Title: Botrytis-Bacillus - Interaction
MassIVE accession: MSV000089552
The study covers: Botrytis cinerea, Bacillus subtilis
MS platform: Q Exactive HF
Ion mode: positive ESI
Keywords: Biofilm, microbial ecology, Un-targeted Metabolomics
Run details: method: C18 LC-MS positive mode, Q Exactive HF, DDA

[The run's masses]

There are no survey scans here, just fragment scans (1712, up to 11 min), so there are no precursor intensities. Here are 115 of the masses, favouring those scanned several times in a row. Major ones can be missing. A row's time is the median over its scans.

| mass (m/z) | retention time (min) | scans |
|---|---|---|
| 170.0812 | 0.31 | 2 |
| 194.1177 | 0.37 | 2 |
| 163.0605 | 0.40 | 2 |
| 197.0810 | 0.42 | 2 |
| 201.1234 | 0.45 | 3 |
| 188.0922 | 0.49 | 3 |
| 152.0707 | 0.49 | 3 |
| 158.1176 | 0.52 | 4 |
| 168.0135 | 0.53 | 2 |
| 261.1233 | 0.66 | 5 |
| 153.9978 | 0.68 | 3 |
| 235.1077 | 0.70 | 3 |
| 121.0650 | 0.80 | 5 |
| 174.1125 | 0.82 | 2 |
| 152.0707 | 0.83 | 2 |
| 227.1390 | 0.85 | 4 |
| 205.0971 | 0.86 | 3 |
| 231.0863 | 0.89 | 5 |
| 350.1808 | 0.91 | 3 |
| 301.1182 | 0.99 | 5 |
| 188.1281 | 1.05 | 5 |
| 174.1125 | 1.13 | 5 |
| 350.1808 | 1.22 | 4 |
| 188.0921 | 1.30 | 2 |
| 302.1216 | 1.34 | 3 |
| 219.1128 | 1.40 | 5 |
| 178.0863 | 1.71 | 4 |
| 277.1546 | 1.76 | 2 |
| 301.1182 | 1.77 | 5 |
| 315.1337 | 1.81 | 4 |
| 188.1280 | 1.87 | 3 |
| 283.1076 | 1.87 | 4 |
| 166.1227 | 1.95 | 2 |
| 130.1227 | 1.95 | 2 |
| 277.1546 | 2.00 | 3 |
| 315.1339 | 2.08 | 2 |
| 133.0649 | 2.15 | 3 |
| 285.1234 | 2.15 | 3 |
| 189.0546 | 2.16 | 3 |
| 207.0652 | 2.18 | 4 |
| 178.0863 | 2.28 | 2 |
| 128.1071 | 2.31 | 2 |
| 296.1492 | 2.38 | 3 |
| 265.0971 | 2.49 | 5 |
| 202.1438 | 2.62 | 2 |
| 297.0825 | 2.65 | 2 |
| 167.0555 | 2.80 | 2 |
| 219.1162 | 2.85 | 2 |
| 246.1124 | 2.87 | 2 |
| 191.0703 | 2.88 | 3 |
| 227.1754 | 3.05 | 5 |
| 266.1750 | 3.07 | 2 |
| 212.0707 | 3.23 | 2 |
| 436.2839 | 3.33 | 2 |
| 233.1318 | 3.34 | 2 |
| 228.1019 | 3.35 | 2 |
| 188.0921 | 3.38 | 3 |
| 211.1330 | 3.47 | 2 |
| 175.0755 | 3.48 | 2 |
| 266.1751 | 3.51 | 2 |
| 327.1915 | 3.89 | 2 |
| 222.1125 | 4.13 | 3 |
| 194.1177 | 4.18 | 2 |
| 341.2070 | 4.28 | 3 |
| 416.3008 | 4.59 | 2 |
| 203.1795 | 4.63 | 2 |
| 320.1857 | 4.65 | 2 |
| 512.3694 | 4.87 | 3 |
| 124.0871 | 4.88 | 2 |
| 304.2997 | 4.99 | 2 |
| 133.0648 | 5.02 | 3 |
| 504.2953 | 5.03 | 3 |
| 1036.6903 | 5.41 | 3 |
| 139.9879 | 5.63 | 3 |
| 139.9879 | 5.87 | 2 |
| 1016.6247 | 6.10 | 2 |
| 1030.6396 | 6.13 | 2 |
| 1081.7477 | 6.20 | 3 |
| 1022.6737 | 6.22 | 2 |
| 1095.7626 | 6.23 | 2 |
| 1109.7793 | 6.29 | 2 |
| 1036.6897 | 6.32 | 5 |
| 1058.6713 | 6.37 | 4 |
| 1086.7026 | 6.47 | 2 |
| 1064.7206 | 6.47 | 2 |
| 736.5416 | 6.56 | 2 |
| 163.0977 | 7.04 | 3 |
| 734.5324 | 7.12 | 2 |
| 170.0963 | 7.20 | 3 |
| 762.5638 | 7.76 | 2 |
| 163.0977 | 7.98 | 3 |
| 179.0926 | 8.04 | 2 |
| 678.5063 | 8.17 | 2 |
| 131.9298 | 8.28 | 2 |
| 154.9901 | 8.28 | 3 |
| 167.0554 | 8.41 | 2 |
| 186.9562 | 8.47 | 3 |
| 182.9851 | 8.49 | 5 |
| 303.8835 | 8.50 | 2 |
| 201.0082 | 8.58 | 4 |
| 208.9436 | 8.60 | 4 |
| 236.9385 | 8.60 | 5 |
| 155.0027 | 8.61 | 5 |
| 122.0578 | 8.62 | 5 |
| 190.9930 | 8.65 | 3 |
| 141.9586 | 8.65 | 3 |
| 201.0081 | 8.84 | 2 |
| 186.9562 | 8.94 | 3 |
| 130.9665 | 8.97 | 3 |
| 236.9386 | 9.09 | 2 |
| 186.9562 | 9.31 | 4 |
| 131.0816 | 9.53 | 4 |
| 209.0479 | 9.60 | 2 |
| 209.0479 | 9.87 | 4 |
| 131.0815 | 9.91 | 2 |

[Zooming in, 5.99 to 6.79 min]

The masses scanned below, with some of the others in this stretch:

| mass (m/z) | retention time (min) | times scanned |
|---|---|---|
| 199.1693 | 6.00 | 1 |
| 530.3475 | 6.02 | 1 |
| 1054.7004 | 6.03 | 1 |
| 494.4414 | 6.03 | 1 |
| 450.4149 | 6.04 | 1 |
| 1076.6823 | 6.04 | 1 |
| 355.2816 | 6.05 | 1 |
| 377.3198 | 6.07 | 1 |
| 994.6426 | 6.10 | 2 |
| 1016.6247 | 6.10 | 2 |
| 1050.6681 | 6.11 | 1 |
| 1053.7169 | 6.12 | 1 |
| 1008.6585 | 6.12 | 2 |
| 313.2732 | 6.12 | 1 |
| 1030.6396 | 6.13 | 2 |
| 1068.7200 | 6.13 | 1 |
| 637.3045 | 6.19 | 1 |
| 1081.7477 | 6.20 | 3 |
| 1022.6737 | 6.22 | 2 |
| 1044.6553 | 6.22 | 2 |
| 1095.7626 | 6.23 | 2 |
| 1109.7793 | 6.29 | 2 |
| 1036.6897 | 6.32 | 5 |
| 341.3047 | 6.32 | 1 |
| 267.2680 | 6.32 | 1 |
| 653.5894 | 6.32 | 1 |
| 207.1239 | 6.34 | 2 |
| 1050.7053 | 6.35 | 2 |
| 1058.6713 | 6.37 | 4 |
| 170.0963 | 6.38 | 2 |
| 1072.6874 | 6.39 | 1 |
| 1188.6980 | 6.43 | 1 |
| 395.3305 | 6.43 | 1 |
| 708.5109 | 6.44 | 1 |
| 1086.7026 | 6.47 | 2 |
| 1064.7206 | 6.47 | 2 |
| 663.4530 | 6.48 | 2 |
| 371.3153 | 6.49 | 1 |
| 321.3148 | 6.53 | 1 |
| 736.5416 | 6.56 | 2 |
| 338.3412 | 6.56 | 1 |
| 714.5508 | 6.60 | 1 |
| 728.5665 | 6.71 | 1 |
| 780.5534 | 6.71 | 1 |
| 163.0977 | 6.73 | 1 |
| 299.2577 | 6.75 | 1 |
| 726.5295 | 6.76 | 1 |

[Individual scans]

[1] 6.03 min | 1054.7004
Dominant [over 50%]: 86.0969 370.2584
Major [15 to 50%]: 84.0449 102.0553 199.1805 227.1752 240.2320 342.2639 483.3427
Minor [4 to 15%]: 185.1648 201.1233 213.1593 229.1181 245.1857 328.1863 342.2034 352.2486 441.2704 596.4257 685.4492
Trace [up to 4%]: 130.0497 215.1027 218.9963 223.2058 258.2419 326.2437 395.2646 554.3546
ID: [M+H]+ of C53H95N7O14; a weak lead is CCC(C)CCCCCCCCC(O)CC(=O)NC(CCC(=O)O)C(=O)NC(CC(C)C)C(=O)NC(CC(C)C)C(=O)NC(C(=O)NC(CC(=O)O)C(=O)NC(CC(C)C)C(=O)NC(CC(C)C)C(=O)O)C(C)C or something close to it. (p = 0.52). Class: Carboxylic acids and derivatives.
Fragment ions:
  m/z 84.0449 C4H6NO+
  m/z 86.0969 C5H12N+
  m/z 102.0553 C4H8NO2+
  m/z 185.1648 C10H21N2O+
  m/z 199.1805 C11H23N2O+
  m/z 201.1233 C9H17N2O3+
  m/z 213.1593 C11H21N2O2+
  m/z 227.1752 C12H23N2O2+
  m/z 229.1181 C10H17N2O4+
  m/z 240.2320 C15H30NO+
  m/z 245.1857 C12H25N2O3+
  m/z 328.1863 C15H26N3O5+
  m/z 342.2639 C19H36NO4+
  m/z 370.2584 C20H36NO5+
  m/z 483.3427 C26H47N2O6+
Chance of each structure for C53H95N7O14 [M+H]+:
  0.19 CCC(C)CCCCCCCCC(O)CC(=O)NC(CCC(=O)O)C(=O)NC(CC(C)C)C(=O)NC(CC(C)C)C(=O)NC(C(=O)NC(CC(=O)O)C(=O)NC(CC(C)C)C(=O)NC(CC(C)C)C(=O)O)C(C)C
  0.12 CC(C)CCCCCCCCCC(O)CC(=O)NC(CCC(=O)O)C(=O)NC(CC(C)C)C(=O)NC(CC(C)C)C(=O)NC(C(=O)NC(CC(=O)O)C(=O)NC(CC(C)C)C(=O)NC(CC(C)C)C(=O)O)C(C)C
  0.05 Gageostatin B, CCC(C)CC(C)CCCCCC(O)CC(=O)NC(CCC(=O)O)C(=O)NC(CC(C)C)C(=O)NC(CC(C)C)C(=O)NC(C(=O)NC(CC(=O)O)C(=O)NC(CC(C)C)C(=O)NC(CC(C)C)C(=O)O)C(C)C
  0.64 other

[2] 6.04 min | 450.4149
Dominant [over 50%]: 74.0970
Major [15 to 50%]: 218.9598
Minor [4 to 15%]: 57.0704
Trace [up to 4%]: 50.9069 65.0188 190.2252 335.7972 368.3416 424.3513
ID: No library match. Formula: undetermined. Small ions: 74.0970 C4H12N+, 57.0704 C4H9+.

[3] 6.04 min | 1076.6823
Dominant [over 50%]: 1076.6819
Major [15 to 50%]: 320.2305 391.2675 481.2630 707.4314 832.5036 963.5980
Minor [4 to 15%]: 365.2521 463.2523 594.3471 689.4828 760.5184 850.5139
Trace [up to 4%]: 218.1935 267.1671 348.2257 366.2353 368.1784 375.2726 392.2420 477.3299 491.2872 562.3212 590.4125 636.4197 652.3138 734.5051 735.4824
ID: Elutes with scan 1, and the two masses fit one molecule, C53H95N7O14, as [M+H]+ there and [M+Na]+ here. That would make the ion C53H95N7NaO14+.
Fragment ions:
  m/z 267.1671 C9H23N4O5+
  m/z 963.5980 C47H84N6NaO13+
  m/z 1076.6819 precursor
Chance of each structure for C53H95N7O14 [M+Na]+:
  0.14 CC(C)CCCCCCCCCC(O)CC(=O)NC(CCC(=O)O)C(=O)NC(CC(C)C)C(=O)NC(CC(C)C)C(=O)NC(C(=O)NC(CC(=O)O)C(=O)NC(CC(C)C)C(=O)NC(CC(C)C)C(=O)O)C(C)C
  0.13 CCC(C)CCCCCCCCC(O)CC(=O)NC(CCC(=O)O)C(=O)NC(CC(C)C)C(=O)NC(CC(C)C)C(=O)NC(C(=O)NC(CC(=O)O)C(=O)NC(CC(C)C)C(=O)NC(CC(C)C)C(=O)O)C(C)C
  0.03 Gageostatin B, CCC(C)CC(C)CCCCCC(O)CC(=O)NC(CCC(=O)O)C(=O)NC(CC(C)C)C(=O)NC(CC(C)C)C(=O)NC(C(=O)NC(CC(=O)O)C(=O)NC(CC(C)C)C(=O)NC(CC(C)C)C(=O)O)C(C)C
  0.70 other

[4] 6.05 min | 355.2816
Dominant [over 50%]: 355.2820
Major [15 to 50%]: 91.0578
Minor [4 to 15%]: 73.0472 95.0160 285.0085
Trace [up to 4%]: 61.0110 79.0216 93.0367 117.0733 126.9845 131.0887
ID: Composition C19H40NaO4+; not identified further. This ion alone may not settle the call.

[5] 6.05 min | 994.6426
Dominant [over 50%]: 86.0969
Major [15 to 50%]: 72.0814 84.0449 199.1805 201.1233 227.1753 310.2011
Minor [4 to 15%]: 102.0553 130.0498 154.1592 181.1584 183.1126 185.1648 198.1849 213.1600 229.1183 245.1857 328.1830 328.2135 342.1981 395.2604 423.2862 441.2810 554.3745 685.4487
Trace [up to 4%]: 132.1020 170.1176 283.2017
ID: Ion C50H88N7O13+, likely [M+H]+ of C50H87N7O13; structure open. (p = 0.96). Class: Peptidomimetics.
Fragment ions:
  m/z 72.0814 C4H10N+
  m/z 84.0449 C4H6NO+
  m/z 86.0969 C5H12N+
  m/z 102.0553 C4H8NO2+
  m/z 130.0498 C5H8NO3+
  m/z 154.1592 C10H20N+
  m/z 181.1584 C12H21O+
  m/z 183.1126 C9H15N2O2+
  m/z 185.1648 C10H21N2O+
  m/z 198.1849 C12H24NO+
  m/z 199.1805 C11H23N2O+
  m/z 201.1233 C9H17N2O3+
  m/z 213.1600 C11H21N2O2+
  m/z 227.1753 C12H23N2O2+
  m/z 229.1183 C10H17N2O4+
  m/z 245.1857 C12H25N2O3+
  m/z 310.2011 C17H28NO4+
  m/z 328.1830 C10H26N5O7+
  m/z 395.2604 C15H35N6O6+
  m/z 554.3745 C24H52N5O9+
Chance of each structure for C50H87N7O13 [M+H]+:
  0.23 CCCCCCCCCC1CC(=O)NC(CCC(=O)O)C(=O)NC(CC(C)C)C(=O)NC(CC(C)C)C(=O)NC(C(C)C)C(=O)NC(CC(=O)O)C(=O)NC(CC(C)C)C(=O)NC(CC(C)C)C(=O)O1
  0.20 Lipopeptide NO, CC(C)CCCCCCC1CC(=O)NC(CCC(=O)O)C(=O)NC(CC(C)C)C(=O)NC(CC(C)C)C(=O)NC(C(C)C)C(=O)NC(CC(=O)O)C(=O)NC(CC(C)C)C(=O)NC(CC(C)C)C(=O)O1
  0.57 other

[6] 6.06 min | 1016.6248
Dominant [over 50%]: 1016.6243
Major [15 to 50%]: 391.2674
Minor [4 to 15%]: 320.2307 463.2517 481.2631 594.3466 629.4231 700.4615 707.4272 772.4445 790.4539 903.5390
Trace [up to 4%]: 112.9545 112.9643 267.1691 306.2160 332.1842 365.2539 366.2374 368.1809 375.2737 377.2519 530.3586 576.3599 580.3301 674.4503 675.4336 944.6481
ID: Elutes with scan 5, and together they fit one molecule, C50H87N7O13, as [M+H]+ there and [M+Na]+ here. [M+Na]+ of C50H87N7O13; a weak lead is Lipopeptide NO, CC(C)CCCCCCC1CC(=O)NC(CCC(=O)O)C(=O)NC(CC(C)C)C(=O)NC(CC(C)C)C(=O)NC(C(C)C)C(=O)NC(CC(=O)O)C(=O)NC(CC(C)C)C(=O)NC(CC(C)C)C(=O)O1 or something close to it. (p = 0.53). Class: Peptidomimetics.
Fragment ions:
  m/z 267.1691 C12H24N2NaO3+
  m/z 306.2160 C15H29N3NaO2+
  m/z 707.4272 C39H60N2NaO8+
  m/z 903.5390 C44H76N6NaO12+
  m/z 1016.6243 precursor
Chance of each structure for C50H87N7O13 [M+Na]+:
  0.16 Lipopeptide NO, CC(C)CCCCCCC1CC(=O)NC(CCC(=O)O)C(=O)NC(CC(C)C)C(=O)NC(CC(C)C)C(=O)NC(C(C)C)C(=O)NC(CC(=O)O)C(=O)NC(CC(C)C)C(=O)NC(CC(C)C)C(=O)O1
  0.09 CCCCCCCCCC1CC(=O)NC(CCC(=O)O)C(=O)NC(CC(C)C)C(=O)NC(CC(C)C)C(=O)NC(C(C)C)C(=O)NC(CC(=O)O)C(=O)NC(CC(C)C)C(=O)NC(CC(C)C)C(=O)O1
  0.03 CCC(C)C1NC(=O)C(CC(C)C)NC(=O)C(CC(=O)O)NC(=O)C(C(C)C)NC(=O)C(CC(C)C)NC(=O)C(CC(C)C)NC(=O)C(CCC(=O)O)NC(=O)CC(CCCCCCC(C)C)OC1=O (in silico)
  0.72 other

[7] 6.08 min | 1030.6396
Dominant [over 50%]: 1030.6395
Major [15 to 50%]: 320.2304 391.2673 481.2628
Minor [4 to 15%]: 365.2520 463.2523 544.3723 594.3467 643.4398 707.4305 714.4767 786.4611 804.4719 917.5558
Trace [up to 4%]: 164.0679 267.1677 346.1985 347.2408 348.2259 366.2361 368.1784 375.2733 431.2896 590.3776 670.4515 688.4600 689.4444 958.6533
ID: Ion C51H89N7NaO13+, likely [M+Na]+ of C51H89N7O13; structure open. (p = 0.97).
Fragment ions:
  m/z 917.5558 C45H78N6NaO12+
  m/z 1030.6395 precursor
Chance of each structure for C51H89N7O13 [M+Na]+:
  0.09 CCC(C)C1NC(=O)C(CC(C)C)NC(=O)C(CC(=O)O)NC(=O)C(C(C)C)NC(=O)C(CC(C)C)NC(=O)C(CC(C)C)NC(=O)C(CCC(=O)O)NC(=O)CC(CCCCCCCC(C)C)OC1=O
  0.08 Surfactin A, CC(C)CCCCCCCC1CC(=O)NC(CCC(=O)O)C(=O)NC(CC(C)C)C(=O)NC(CC(C)C)C(=O)NC(C(C)C)C(=O)NC(CC(=O)O)C(=O)NC(CC(C)C)C(=O)NC(CC(C)C)C(=O)O1
  0.07 CCC(C)CCCCCCC1CC(=O)NC(CCC(=O)O)C(=O)NC(CC(C)C)C(=O)NC(CC(C)C)C(=O)NC(C(C)C)C(=O)NC(CC(=O)O)C(=O)NC(CC(C)C)C(=O)NC(C(C)CC)C(=O)O1
  0.06 CCC(C)CCCCCCC1CC(=O)NC(CCC(=O)O)C(=O)NC(CC(C)C)C(=O)NC(CC(C)C)C(=O)NC(C(C)C)C(=O)NC(CC(=O)O)C(=O)NC(CC(C)C)C(=O)NC(CC(C)C)C(=O)O1
  0.06 Gageostatin C, CCC(C)CC(C)CCCC=CC(=O)NC(CCC(=O)O)C(=O)NC(CC(C)C)C(=O)NC(CC(C)C)C(=O)NC(C(=O)NC(CC(=O)O)C(=O)NC(CC(C)C)C(=O)NC(CC(C)C)C(=O)O)C(C)C
  0.64 other

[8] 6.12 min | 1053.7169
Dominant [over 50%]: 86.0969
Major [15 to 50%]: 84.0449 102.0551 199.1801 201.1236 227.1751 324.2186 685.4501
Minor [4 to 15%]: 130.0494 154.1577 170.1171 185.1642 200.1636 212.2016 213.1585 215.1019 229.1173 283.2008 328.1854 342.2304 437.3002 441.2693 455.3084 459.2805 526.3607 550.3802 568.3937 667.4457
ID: [M+NH4]+ of C53H93N7O13; a weak lead is CCCCCCCCCCCCC1CC(=O)NC(CCC(=O)O)C(=O)NC(CC(C)C)C(=O)NC(CC(C)C)C(=O)NC(C(C)C)C(=O)NC(CC(=O)O)C(=O)NC(CC(C)C)C(=O)NC(CC(C)C)C(=O)O1 or something close to it. (p = 0.52).
Fragment ions:
  m/z 84.0449 C4H6NO+
  m/z 86.0969 C5H12N+
  m/z 102.0551 C4H8NO2+
  m/z 130.0494 C5H8NO3+
  m/z 170.1171 C9H16NO2+
  m/z 185.1642 C10H21N2O+
  m/z 199.1801 C11H23N2O+
  m/z 201.1236 C9H17N2O3+
  m/z 212.2016 C13H26NO+
  m/z 227.1751 C12H23N2O2+
  m/z 441.2693 C20H41O10+

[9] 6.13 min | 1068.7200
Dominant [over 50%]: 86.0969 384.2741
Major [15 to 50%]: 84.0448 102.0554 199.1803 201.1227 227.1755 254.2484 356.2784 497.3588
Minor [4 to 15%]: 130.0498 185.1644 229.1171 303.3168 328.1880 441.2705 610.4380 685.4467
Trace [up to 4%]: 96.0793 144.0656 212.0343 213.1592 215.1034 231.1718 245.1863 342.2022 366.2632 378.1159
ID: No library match. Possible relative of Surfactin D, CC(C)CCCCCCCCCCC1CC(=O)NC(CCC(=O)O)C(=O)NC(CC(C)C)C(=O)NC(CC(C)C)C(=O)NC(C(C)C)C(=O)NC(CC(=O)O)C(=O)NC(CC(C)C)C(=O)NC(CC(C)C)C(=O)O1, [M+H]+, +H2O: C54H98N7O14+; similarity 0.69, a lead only. Formula: undetermined. Small ions: 102.0554 C4H8NO2+, 86.0969 C5H12N+, 84.0448 C4H6NO+.

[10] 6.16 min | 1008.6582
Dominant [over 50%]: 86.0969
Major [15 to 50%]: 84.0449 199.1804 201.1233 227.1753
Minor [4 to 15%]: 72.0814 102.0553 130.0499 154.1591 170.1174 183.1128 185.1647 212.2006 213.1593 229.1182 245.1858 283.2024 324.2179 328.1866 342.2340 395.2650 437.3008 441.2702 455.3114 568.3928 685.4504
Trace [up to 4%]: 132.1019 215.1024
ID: Elutes with scan 7, and together they fit one molecule, C51H89N7O13, as [M+Na]+ there and [M+H]+ here. The ion is then C51H90N7O13+.
Fragment ions:
  m/z 72.0814 C4H10N+
  m/z 84.0449 C4H6NO+
  m/z 86.0969 C5H12N+
  m/z 102.0553 C4H8NO2+
  m/z 130.0499 C5H8NO3+
  m/z 154.1591 C10H20N+
  m/z 170.1174 C9H16NO2+
  m/z 183.1128 C9H15N2O2+
  m/z 185.1647 C10H21N2O+
  m/z 199.1804 C11H23N2O+
  m/z 201.1233 C9H17N2O3+
  m/z 212.2006 C13H26NO+
  m/z 213.1593 C11H21N2O2+
  m/z 227.1753 C12H23N2O2+
  m/z 229.1182 C10H17N2O4+
  m/z 245.1858 C12H25N2O3+
  m/z 283.2024 C15H27N2O3+
  m/z 328.1866 C15H26N3O5+
  m/z 342.2340 C12H32N5O6+
  m/z 437.3008 C24H41N2O5+
  m/z 455.3114 C24H43N2O6+
  m/z 568.3928 C25H54N5O9+

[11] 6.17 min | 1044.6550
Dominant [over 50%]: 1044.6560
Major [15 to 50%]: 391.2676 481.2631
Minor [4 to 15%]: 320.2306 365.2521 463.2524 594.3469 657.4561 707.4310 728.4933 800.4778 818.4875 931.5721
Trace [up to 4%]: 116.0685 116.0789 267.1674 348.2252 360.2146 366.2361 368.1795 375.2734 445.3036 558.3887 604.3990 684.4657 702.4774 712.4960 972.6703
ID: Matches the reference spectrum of Surfactin B. Formula C52H91N7O13, ion [M+Na]+, structure CC(C)CCCCCCCCC1CC(=O)NC(CCC(=O)O)C(=O)NC(CC(C)C)C(=O)NC(CC(C)C)C(=O)NC(C(C)C)C(=O)NC(CC(=O)O)C(=O)NC(CC(C)C)C(=O)NC(CC(C)C)C(=O)O1. Branching and double-bond position are not determined by this spectrum.
Fragment ions:
  m/z 931.5721 C46H80N6NaO12+
  m/z 1044.6560 precursor

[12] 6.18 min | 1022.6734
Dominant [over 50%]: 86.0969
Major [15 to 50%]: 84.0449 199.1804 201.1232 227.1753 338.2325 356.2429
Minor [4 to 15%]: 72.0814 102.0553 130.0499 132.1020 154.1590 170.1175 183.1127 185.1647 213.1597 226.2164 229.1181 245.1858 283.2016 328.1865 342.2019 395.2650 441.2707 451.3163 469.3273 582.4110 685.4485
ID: Appears at about the same time as scan 11, and together they fit one molecule, C52H91N7O13, as [M+Na]+ there and [M+H]+ here. That would make the ion C52H92N7O13+.
Fragment ions:
  m/z 72.0814 C4H10N+
  m/z 84.0449 C4H6NO+
  m/z 86.0969 C5H12N+
  m/z 102.0553 C4H8NO2+
  m/z 130.0499 C5H8NO3+
  m/z 132.1020 C6H14NO2+
  m/z 154.1590 C10H20N+
  m/z 170.1175 C9H16NO2+
  m/z 183.1127 C9H15N2O2+
  m/z 185.1647 C10H21N2O+
  m/z 199.1804 C11H23N2O+
  m/z 201.1232 C9H17N2O3+
  m/z 213.1597 C11H21N2O2+
  m/z 226.2164 C14H28NO+
  m/z 227.1753 C12H23N2O2+
  m/z 229.1181 C10H17N2O4+
  m/z 245.1858 C12H25N2O3+
  m/z 283.2016 C15H27N2O3+
  m/z 328.1865 C15H26N3O5+
  m/z 338.2325 C19H32NO4+
  m/z 342.2019 C16H28N3O5+
  m/z 356.2429 C19H34NO5+
  m/z 451.3163 C25H43N2O5+

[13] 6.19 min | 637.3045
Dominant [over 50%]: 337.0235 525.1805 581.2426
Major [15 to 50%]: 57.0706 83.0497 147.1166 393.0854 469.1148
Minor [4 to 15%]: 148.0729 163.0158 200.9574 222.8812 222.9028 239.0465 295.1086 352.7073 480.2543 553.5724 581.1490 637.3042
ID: [M+H]+ of C33H50O8P2; best candidate, uncertain: CC(C)(C)c1ccc(OP2(=O)OCC3(CO2)COP(=O)(Oc2ccc(C(C)(C)C)cc2C(C)(C)C)OC3)c(C(C)(C)C)c1. (p = 0.65). Class: Organic phosphoric acids and derivatives.
Fragment ions:
  m/z 57.0706 C4H9+
  m/z 83.0497 C5H7O+
  m/z 147.1166 C11H15+
  m/z 163.0158 C5H8O4P+
  m/z 239.0465 C11H12O4P+
  m/z 337.0235 C11H15O8P2+
  m/z 393.0854 C15H23O8P2+
  m/z 525.1805 C25H35O8P2+
  m/z 581.2426 C29H43O8P2+
  m/z 637.3042 precursor
Chance of each structure for C33H50O8P2 [M+H]+:
  0.65 CC(C)(C)c1ccc(OP2(=O)OCC3(CO2)COP(=O)(Oc2ccc(C(C)(C)C)cc2C(C)(C)C)OC3)c(C(C)(C)C)c1
  0.35 other

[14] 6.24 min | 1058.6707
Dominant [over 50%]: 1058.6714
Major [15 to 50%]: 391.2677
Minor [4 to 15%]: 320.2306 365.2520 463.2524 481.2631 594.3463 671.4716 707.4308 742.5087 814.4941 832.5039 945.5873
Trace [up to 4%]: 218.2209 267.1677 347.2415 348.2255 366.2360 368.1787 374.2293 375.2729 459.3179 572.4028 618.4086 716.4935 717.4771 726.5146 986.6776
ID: Ion C53H93N7NaO13+, likely [M+Na]+ of C53H93N7O13; structure open. (p = 0.99). Class: Peptidomimetics.
Fragment ions:
  m/z 459.3179 C22H43N4O6+
  m/z 945.5873 C47H82N6NaO12+
  m/z 1058.6714 precursor

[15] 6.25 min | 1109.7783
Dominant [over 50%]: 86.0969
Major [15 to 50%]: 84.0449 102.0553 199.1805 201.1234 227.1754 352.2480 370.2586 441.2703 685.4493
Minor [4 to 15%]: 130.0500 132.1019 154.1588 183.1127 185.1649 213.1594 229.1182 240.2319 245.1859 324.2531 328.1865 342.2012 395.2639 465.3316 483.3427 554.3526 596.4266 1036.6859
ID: Ion C57H105N8O13+, likely [M+NH4]+ of C57H101N7O13; structure open. (p = 0.89). Class: Peptidomimetics.
Fragment ions:
  m/z 84.0449 C4H6NO+
  m/z 86.0969 C5H12N+
  m/z 102.0553 C4H8NO2+
  m/z 130.0500 C5H8NO3+
  m/z 132.1019 C6H14NO2+
  m/z 154.1588 C10H20N+
  m/z 183.1127 C9H15N2O2+
  m/z 185.1649 C10H21N2O+
  m/z 199.1805 C11H23N2O+
  m/z 201.1234 C9H17N2O3+
  m/z 213.1594 C11H21N2O2+
  m/z 227.1754 C12H23N2O2+
  m/z 229.1182 C10H17N2O4+
  m/z 240.2319 C15H30NO+
  m/z 245.1859 C12H25N2O3+
  m/z 324.2531 C19H34NO3+
  m/z 328.1865 C15H26N3O5+
  m/z 352.2480 C20H34NO4+
  m/z 370.2586 C20H36NO5+
  m/z 395.2639 C19H39O8+

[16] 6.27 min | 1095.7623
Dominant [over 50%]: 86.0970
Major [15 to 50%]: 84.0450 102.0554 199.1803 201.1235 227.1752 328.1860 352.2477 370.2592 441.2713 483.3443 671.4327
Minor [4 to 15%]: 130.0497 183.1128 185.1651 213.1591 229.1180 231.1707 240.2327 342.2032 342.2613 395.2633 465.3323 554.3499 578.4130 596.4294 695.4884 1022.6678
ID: Ion formula probably C56H103N8O13+. (p = 0.53).
Fragment ions:
  m/z 84.0450 C4H6NO+
  m/z 86.0970 C5H12N+
  m/z 102.0554 C4H8NO2+
  m/z 130.0497 C5H8NO3+
  m/z 183.1128 C9H15N2O2+
  m/z 185.1651 C10H21N2O+
  m/z 199.1803 C11H23N2O+
  m/z 201.1235 C9H17N2O3+
  m/z 213.1591 C11H21N2O2+
  m/z 227.1752 C12H23N2O2+
  m/z 229.1180 C10H17N2O4+
  m/z 231.1707 C11H23N2O3+
  m/z 240.2327 C15H30NO+
  m/z 342.2613 C15H32N7O2+
  m/z 352.2477 C20H34NO4+
  m/z 465.3323 C26H45N2O5+
  m/z 695.4884 C43H67O7+

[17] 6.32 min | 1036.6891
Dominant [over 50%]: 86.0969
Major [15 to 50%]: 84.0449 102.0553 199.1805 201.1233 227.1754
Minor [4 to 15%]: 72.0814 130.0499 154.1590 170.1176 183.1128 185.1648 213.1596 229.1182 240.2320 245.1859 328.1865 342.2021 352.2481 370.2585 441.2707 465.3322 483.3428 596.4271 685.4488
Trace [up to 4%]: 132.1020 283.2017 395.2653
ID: Elutes with scan 14, and the two masses fit one molecule, C53H93N7O13, as [M+Na]+ there and [M+H]+ here. That would make the ion C53H94N7O13+.
Fragment ions:
  m/z 72.0814 C4H10N+
  m/z 84.0449 C4H6NO+
  m/z 86.0969 C5H12N+
  m/z 102.0553 C4H8NO2+
  m/z 130.0499 C5H8NO3+
  m/z 154.1590 C10H20N+
  m/z 170.1176 C9H16NO2+
  m/z 183.1128 C9H15N2O2+
  m/z 185.1648 C10H21N2O+
  m/z 199.1805 C11H23N2O+
  m/z 201.1233 C9H17N2O3+
  m/z 213.1596 C11H21N2O2+
  m/z 227.1754 C12H23N2O2+
  m/z 229.1182 C10H17N2O4+
  m/z 240.2320 C15H30NO+
  m/z 245.1859 C12H25N2O3+
  m/z 328.1865 C15H26N3O5+
  m/z 342.2021 C16H28N3O5+
  m/z 352.2481 C20H34NO4+
  m/z 370.2585 C20H36NO5+
  m/z 465.3322 C26H45N2O5+
  m/z 483.3428 C26H47N2O6+

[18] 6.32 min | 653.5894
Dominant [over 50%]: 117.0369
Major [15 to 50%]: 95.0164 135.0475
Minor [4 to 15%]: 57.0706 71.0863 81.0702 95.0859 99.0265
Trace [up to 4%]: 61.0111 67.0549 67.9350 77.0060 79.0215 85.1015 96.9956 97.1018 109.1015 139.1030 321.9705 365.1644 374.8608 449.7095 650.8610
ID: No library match. Candidate ion formulas, none certain: C41H81O3S+, score 0.64. If right, neutral C41H80O3S, [M+H]+. Assuming C41H81O3S+: fragment formulas: 135.0475 C5H11O2S+, 117.0369 C5H9OS+, 99.0265 C5H7S+, 95.0859 C7H11+, 95.0164 C2H7O2S+, 81.0702 C6H9+, 71.0863 C5H11+, 57.0706 C4H9+.

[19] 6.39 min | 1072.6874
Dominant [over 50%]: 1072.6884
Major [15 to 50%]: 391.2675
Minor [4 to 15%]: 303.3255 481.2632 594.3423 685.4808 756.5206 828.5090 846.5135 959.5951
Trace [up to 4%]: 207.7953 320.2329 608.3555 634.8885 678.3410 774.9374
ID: Ion C54H95N7NaO13+, likely [M+Na]+ of C54H95N7O13; structure open. (p = 0.92). Class: Peptidomimetics. This scan alone may not settle the call.
Fragment ions:
  m/z 320.2329 C18H30N3O2+
  m/z 1072.6884 precursor
Chance of each structure for C54H95N7O13 [M+Na]+:
  0.10 Surfactin D, CC(C)CCCCCCCCCCC1CC(=O)NC(CCC(=O)O)C(=O)NC(CC(C)C)C(=O)NC(CC(C)C)C(=O)NC(C(C)C)C(=O)NC(CC(=O)O)C(=O)NC(CC(C)C)C(=O)NC(CC(C)C)C(=O)O1
  0.08 CCC(C)CCCCCCCCC1CC(=O)NC(CCC(=O)OC)C(=O)NC(CC(C)C)C(=O)NC(CC(C)C)C(=O)NC(C(C)C)C(=O)NC(CC(=O)O)C(=O)NC(CC(C)C)C(=O)NC(CC(C)C)C(=O)O1
  0.06 CCCC1NC(=O)C(CCC(=O)O)NC(=O)CC(CCCCCCCCCCCC(C)C)OC(=O)C(C(C)C)NC(=O)C(CC(C)C)NC(=O)C(CC(=O)O)NC(=O)C(CC(C)C)NC(=O)C(CC(C)C)NC1=O
  0.03 CCCCCCCCCCCCCC1CC(=O)NC(CCC(=O)O)C(=O)NC(CC(C)C)C(=O)NC(CC(C)C)C(=O)NC(C(C)C)C(=O)NC(CC(=O)O)C(=O)NC(CC(C)C)C(=O)NC(CC(C)C)C(=O)O1 (in silico)
  0.03 CCC(C)C1NC(=O)C(CC(C)C)NC(=O)C(CC(=O)O)NC(=O)C(C(C)C)NC(=O)C(CC(C)C)NC(=O)C(CC(C)C)NC(=O)C(CCC(=O)O)NC(=O)CC(CCCCCCCCCCC(C)C)OC1=O (in silico)
  0.70 other

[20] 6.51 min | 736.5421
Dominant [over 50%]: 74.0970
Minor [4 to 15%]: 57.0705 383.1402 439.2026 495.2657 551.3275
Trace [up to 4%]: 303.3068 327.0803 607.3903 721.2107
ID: Ion formula probably C51H71NNaO+. This scan alone may not settle the call. (p = 0.83).
Fragment ions:
  m/z 57.0705 C4H9+
  m/z 74.0970 C4H12N+
  m/z 383.1402 C27H20NaO+
  m/z 439.2026 C31H28NaO+
  m/z 495.2657 C35H36NaO+
  m/z 551.3275 C39H44NaO+

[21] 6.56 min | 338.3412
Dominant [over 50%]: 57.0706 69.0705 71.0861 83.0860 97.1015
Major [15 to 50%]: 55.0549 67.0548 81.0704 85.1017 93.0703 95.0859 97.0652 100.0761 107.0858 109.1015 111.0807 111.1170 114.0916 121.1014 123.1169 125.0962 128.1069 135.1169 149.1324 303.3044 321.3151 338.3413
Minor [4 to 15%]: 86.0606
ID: Ion C22H44NO+, likely [M+H]+ of C22H43NO; structure open. (p = 0.94). Class: Fatty Acyls.
Fragment ions:
  m/z 55.0549 C4H7+
  m/z 57.0706 C4H9+
  m/z 67.0548 C5H7+
  m/z 69.0705 C5H9+
  m/z 71.0861 C5H11+
  m/z 81.0704 C6H9+
  m/z 83.0860 C6H11+
  m/z 85.1017 C6H13+
  m/z 86.0606 C4H8NO+
  m/z 93.0703 C7H9+
  m/z 95.0859 C7H11+
  m/z 97.0652 C6H9O+
  m/z 97.1015 C7H13+
  m/z 100.0761 C5H10NO+
  m/z 107.0858 C8H11+
  m/z 109.1015 C8H13+
  m/z 111.0807 C7H11O+
  m/z 111.1170 C8H15+
  m/z 114.0916 C6H12NO+
  m/z 121.1014 C9H13+
  m/z 123.1169 C9H15+
  m/z 125.0962 C8H13O+
  m/z 128.1069 C7H14NO+
  m/z 135.1169 C10H15+
  m/z 149.1324 C11H17+
  m/z 303.3044 C22H39+
  m/z 321.3151 C22H41O+
  m/z 338.3413 precursor

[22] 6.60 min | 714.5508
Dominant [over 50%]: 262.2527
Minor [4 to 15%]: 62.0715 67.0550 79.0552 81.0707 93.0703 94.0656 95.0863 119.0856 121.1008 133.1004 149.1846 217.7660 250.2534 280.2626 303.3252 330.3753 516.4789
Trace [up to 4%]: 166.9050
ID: Likely the lipid HexCer 34:2;O3 (C40H75NO9, [M+H]+). (p = 0.70).
Fragment ions:
  m/z 67.0550 C5H7+
  m/z 79.0552 C6H7+
  m/z 81.0707 C6H9+
  m/z 93.0703 C7H9+
  m/z 94.0656 C6H8N+
  m/z 95.0863 C7H11+
  m/z 119.0856 C9H11+
  m/z 121.1008 C9H13+
  m/z 133.1004 C10H13+
  m/z 250.2534 C17H32N+
  m/z 262.2527 C18H32N+
  m/z 516.4789 C34H62NO2+

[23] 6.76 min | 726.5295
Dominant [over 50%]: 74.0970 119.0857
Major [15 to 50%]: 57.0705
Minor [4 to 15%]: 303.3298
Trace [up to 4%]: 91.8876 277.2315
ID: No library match. Candidate ion formulas, none certain: C44H72NO7+, score 0.66. If right, neutral C44H71NO7, [M+H]+. Assuming C44H72NO7+: assigned ions: 119.0857 C9H11+, 74.0970 C4H12N+, 57.0705 C4H9+.

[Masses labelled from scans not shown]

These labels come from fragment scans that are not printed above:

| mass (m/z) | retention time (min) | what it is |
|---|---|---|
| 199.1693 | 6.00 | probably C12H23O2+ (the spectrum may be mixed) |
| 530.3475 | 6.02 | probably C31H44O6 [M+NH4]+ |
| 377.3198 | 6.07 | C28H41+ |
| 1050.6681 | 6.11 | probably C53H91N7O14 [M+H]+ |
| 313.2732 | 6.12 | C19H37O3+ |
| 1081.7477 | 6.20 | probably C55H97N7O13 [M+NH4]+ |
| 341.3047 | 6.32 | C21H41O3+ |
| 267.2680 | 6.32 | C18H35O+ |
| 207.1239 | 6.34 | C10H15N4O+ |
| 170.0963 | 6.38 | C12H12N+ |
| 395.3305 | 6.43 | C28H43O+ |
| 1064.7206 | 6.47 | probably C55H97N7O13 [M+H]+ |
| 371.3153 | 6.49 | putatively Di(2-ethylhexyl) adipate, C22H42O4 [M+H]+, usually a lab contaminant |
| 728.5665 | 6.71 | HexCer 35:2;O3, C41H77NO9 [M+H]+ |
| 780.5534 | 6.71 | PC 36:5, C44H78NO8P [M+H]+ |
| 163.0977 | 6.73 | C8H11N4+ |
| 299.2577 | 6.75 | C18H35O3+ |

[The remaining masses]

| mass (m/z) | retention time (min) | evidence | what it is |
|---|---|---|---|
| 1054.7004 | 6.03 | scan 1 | tentatively CCC(C)CCCCCCCCC(O)CC(=O)NC(CCC(=O)O)C(=O)NC(CC(C)C)C(=O)NC(CC(C)C)C(=O)NC(C(=O)NC(CC(=O)O)C(=O)NC(CC(C)C)C(=O)NC(CC(C)C)C(=O)O)C(C)C or an isomer, C53H95N7O14 [M+H]+ |
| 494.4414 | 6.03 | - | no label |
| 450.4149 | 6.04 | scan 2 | no label |
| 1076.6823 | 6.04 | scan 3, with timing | probably [M+Na]+ of the molecule that gives 1054.7004 (C53H95N7O14) |
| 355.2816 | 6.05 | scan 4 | probably C19H40NaO4+ |
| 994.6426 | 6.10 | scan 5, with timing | probably [M+H]+ of the molecule that gives 1016.6247 (tentatively Lipopeptide NO or an isomer) |
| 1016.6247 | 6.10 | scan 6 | tentatively Lipopeptide NO or an isomer, C50H87N7O13 [M+Na]+ |
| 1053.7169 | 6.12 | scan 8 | tentatively CCCCCCCCCCCCC1CC(=O)NC(CCC(=O)O)C(=O)NC(CC(C)C)C(=O)NC(CC(C)C)C(=O)NC(C(C)C)C(=O)NC(CC(=O)O)C(=O)NC(CC(C)C)C(=O)NC(CC(C)C)C(=O)O1 or an isomer, C53H93N7O13 [M+NH4]+ |
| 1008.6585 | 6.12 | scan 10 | probably C51H89N7O13 [M+H]+ |
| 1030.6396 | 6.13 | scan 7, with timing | probably [M+Na]+ of the molecule that gives 1008.6585 (C51H89N7O13) |
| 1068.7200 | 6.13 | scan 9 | no label |
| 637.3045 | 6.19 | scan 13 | tentatively CC(C)(C)c1ccc(OP2(=O)OCC3(CO2)COP(=O)(Oc2ccc(C(C)(C)C)cc2C(C)(C)C)OC3)c(C(C)(C)C)c1, C33H50O8P2 [M+H]+, usually a lab contaminant |
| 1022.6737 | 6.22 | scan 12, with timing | probably [M+H]+ of the molecule that gives 1044.6553 (putatively Surfactin B or an isomer) |
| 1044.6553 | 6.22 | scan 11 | putatively Surfactin B or an isomer, C52H91N7O13 [M+Na]+ |
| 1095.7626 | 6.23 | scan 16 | tentatively C56H103N8O13+ |
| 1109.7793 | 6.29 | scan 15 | probably C57H101N7O13 [M+NH4]+ |
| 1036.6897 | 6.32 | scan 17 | probably C53H93N7O13 [M+H]+ |
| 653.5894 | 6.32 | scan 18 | no label |
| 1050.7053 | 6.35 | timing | probably [M+H]+ of the molecule that gives 1072.6874 (C54H95N7O13) |
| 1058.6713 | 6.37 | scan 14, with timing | probably [M+Na]+ of the molecule that gives 1036.6897 (C53H93N7O13) |
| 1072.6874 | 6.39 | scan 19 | probably C54H95N7O13 [M+Na]+ |
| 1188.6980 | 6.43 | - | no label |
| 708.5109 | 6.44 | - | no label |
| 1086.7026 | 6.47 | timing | probably [M+Na]+ of the molecule that gives 1064.7206 (C55H97N7O13) |
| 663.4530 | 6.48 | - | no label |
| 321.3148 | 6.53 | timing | probably [M+H-NH3]+ of the molecule that gives 338.3412 (C22H43NO) |
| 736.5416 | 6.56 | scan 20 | tentatively C51H71NNaO+ |
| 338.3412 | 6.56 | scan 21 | probably C22H43NO [M+H]+ |
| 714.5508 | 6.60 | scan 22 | likely HexCer 34:2;O3, C40H75NO9 [M+H]+ |
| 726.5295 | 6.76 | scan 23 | no label |

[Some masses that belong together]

- At 6.03 min, 2 masses probably come from one molecule, tentatively CCC(C)CCCCCCCCC(O)CC(=O)NC(CCC(=O)O)C(=O)NC(CC(C)C)C(=O)NC(CC(C)C)C(=O)NC(C(=O)NC(CC(=O)O)C(=O)NC(CC(C)C)C(=O)NC(CC(C)C)C(=O)O)C(C)C or an isomer (C53H95N7O14): 1054.7004 [M+H]+ and 1076.6823 [M+Na]+.
- At 6.10 min, 2 masses probably come from one molecule, tentatively Lipopeptide NO or an isomer (C50H87N7O13): 1016.6247 [M+Na]+ and 994.6426 [M+H]+.
- At 6.12 min, 2 masses probably come from one molecule, C51H89N7O13: 1008.6585 [M+H]+ and 1030.6396 [M+Na]+.
- At 6.22 min, 2 masses probably come from one molecule, putatively Surfactin B or an isomer (C52H91N7O13): 1044.6553 [M+Na]+ and 1022.6737 [M+H]+.
- At 6.32 min, 2 masses probably come from one molecule, C53H93N7O13: 1036.6897 [M+H]+ and 1058.6713 [M+Na]+.
- At 6.39 min, 2 masses probably come from one molecule, C54H95N7O13: 1072.6874 [M+Na]+ and 1050.7053 [M+H]+.
- At 6.47 min, 2 masses probably come from one molecule, C55H97N7O13: 1064.7206 [M+H]+ and 1086.7026 [M+Na]+.
- At 6.56 min, 2 masses probably come from one molecule, C22H43NO: 338.3412 [M+H]+ and 321.3148 [M+H-NH3]+.